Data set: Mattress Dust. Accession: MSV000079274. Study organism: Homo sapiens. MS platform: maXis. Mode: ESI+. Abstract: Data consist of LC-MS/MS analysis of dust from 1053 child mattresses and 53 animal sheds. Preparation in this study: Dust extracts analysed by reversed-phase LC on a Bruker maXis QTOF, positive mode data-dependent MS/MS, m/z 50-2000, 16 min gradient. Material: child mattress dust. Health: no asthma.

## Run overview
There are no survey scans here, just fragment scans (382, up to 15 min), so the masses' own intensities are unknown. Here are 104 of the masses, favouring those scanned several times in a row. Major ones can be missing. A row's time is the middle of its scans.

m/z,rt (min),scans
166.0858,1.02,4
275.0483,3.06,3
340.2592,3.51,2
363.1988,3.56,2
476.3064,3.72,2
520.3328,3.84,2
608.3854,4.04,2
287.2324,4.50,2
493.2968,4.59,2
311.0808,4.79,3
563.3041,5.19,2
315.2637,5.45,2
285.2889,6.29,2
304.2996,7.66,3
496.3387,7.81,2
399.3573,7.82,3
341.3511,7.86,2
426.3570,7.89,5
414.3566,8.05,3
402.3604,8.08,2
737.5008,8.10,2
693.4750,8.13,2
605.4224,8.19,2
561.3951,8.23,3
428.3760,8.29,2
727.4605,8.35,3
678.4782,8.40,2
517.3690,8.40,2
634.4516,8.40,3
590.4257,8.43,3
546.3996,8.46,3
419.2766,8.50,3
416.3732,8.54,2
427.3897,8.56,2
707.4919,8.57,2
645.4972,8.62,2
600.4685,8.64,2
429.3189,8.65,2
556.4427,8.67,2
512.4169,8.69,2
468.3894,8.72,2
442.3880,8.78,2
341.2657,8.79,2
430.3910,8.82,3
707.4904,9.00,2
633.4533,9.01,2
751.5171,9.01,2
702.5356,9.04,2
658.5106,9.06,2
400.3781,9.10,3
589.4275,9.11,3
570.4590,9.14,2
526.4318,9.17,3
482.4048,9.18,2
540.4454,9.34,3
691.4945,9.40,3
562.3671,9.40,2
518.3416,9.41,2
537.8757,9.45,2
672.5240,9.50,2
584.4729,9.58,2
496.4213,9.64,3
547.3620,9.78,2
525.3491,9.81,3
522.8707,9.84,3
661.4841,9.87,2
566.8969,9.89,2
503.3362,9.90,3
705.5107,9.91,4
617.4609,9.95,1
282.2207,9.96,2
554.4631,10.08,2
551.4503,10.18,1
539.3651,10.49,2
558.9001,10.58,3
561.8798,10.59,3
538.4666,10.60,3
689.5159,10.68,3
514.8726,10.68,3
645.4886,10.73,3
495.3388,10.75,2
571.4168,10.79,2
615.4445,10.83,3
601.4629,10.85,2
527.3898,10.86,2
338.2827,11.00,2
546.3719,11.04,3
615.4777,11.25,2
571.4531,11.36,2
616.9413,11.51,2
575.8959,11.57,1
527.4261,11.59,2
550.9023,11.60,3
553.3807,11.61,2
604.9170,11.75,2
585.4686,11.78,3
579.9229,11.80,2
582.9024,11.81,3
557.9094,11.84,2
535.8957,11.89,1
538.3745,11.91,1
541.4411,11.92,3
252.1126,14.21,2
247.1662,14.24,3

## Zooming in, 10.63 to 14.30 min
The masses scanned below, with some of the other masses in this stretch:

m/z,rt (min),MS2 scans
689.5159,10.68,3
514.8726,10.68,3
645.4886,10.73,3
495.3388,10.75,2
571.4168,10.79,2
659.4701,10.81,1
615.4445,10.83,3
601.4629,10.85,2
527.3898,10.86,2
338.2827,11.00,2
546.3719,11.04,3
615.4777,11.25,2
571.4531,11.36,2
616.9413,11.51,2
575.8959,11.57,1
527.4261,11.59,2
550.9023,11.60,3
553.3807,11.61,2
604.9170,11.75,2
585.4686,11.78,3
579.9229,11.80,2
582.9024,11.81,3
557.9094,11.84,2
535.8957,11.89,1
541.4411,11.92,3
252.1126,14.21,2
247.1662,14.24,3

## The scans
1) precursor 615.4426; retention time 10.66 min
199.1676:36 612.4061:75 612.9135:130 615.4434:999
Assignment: Composition C32H64NaO9+; not identified further. This ion alone may not settle the call.

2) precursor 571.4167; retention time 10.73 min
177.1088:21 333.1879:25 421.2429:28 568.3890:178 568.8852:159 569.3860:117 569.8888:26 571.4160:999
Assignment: Composition C30H60NaO8+; not identified further. This ion alone may not settle the call.

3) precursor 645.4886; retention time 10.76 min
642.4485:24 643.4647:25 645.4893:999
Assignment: Ion formula probably C34H70NaO9+. This ion alone may not settle the call.

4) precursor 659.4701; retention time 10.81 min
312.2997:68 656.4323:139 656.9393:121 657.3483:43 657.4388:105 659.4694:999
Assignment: Ion formula probably C42H64N2O2P+. This scan alone may not settle the call.

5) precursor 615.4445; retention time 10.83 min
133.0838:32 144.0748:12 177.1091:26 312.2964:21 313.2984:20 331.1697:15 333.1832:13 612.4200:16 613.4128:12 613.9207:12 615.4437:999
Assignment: Composition C32H64NaO9+; not identified further. This ion alone may not settle the call.

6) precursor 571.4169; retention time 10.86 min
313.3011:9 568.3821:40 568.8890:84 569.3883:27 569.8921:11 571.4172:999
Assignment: Composition C30H60NaO8+; not identified further. This ion alone may not settle the call.

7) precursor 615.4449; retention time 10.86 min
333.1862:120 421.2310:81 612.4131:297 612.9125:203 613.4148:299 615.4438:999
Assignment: Composition C32H64NaO9+; not identified further. This ion alone may not settle the call.

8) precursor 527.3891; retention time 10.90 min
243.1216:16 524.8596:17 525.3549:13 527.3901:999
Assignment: Ion formula probably C28H56NaO7+. This ion alone may not settle the call.

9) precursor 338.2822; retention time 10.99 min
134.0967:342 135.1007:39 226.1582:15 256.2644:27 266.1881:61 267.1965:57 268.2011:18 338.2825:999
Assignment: Likely CC(C)(C)CC(C)(C)c1ccc(Nc2ccc(C(C)(C)C)cc2)cc1 (C24H35N, [M+H]+).
Structure candidates for C24H35N [M+H]+, most likely first:
  CC(C)(C)CC(C)(C)c1ccc(Nc2ccc(C(C)(C)C)cc2)cc1, p=0.75
  none of these, p=0.25
Peak assignments:
  134.0967: C9H12N+
  226.1582: C16H20N+
  266.1881: C19H24N+
  338.2825: C24H36N+ (precursor)

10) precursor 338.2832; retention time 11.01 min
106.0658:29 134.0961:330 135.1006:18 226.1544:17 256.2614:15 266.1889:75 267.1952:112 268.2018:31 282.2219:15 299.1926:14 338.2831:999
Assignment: Likely CC(C)(C)CC(C)(C)c1ccc(Nc2ccc(C(C)(C)C)cc2)cc1 (C24H35N, [M+H]+).
Structure candidates for C24H35N [M+H]+, most likely first:
  CC(C)(C)CC(C)(C)c1ccc(Nc2ccc(C(C)(C)C)cc2)cc1, p=0.75
  none of these, p=0.25
Peak assignments:
  106.0658: C7H8N+
  134.0961: C9H12N+
  266.1889: C19H24N+
  282.2219: C20H28N+
  338.2831: C24H36N+ (precursor)

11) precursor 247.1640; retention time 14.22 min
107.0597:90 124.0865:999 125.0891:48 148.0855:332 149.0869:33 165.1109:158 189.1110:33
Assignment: Ion formula probably C12H19N6+.
Peak assignments:
  107.0597: C6H7N2+
  124.0865: C6H10N3+
  148.0855: C8H10N3+

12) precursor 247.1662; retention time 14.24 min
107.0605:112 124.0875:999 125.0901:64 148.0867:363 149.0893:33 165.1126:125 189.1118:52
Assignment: Ion formula probably C12H19N6+.
Peak assignments:
  107.0605: C6H7N2+
  124.0875: C6H10N3+
  148.0867: C8H10N3+
  165.1126: C8H13N4+
  189.1118: C10H13N4+

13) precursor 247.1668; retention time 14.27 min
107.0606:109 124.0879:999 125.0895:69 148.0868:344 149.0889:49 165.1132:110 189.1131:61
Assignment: Ion formula probably C12H19N6+.
Peak assignments:
  107.0606: C6H7N2+
  124.0879: C6H10N3+
  148.0868: C8H10N3+
  165.1132: C8H13N4+
  189.1131: C10H13N4+

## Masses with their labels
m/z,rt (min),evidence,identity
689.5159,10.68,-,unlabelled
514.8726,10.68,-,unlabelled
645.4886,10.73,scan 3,tentatively C34H70NaO9+
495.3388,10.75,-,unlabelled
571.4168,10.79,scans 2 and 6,probably C30H60NaO8+
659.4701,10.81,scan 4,tentatively C42H64N2O2P+
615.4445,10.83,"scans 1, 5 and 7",probably C32H64NaO9+
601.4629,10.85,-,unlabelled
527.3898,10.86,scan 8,tentatively C28H56NaO7+
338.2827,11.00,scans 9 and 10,"likely CC(C)(C)CC(C)(C)c1ccc(Nc2ccc(C(C)(C)C)cc2)cc1, C24H35N [M+H]+, usually a lab contaminant"
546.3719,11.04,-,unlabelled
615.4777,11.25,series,"probably a PEG-type polymer or detergent, in a series with steps of C2H4O"
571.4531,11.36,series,"probably a PEG-type polymer or detergent, in a series with steps of C2H4O"
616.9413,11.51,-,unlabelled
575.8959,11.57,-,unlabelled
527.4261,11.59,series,"probably a PEG-type polymer or detergent, in a series with steps of C2H4O"
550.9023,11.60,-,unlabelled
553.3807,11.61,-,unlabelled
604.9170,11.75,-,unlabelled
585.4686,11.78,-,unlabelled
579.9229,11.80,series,"probably a PEG-type polymer or detergent, in a series with steps of C2H4O"
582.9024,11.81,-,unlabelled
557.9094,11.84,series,"probably a PEG-type polymer or detergent, in a series with steps of C2H4O"
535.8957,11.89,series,"probably a PEG-type polymer or detergent, in a series with steps of C2H4O"
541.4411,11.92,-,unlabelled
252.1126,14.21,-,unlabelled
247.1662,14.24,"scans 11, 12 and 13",tentatively C12H19N6+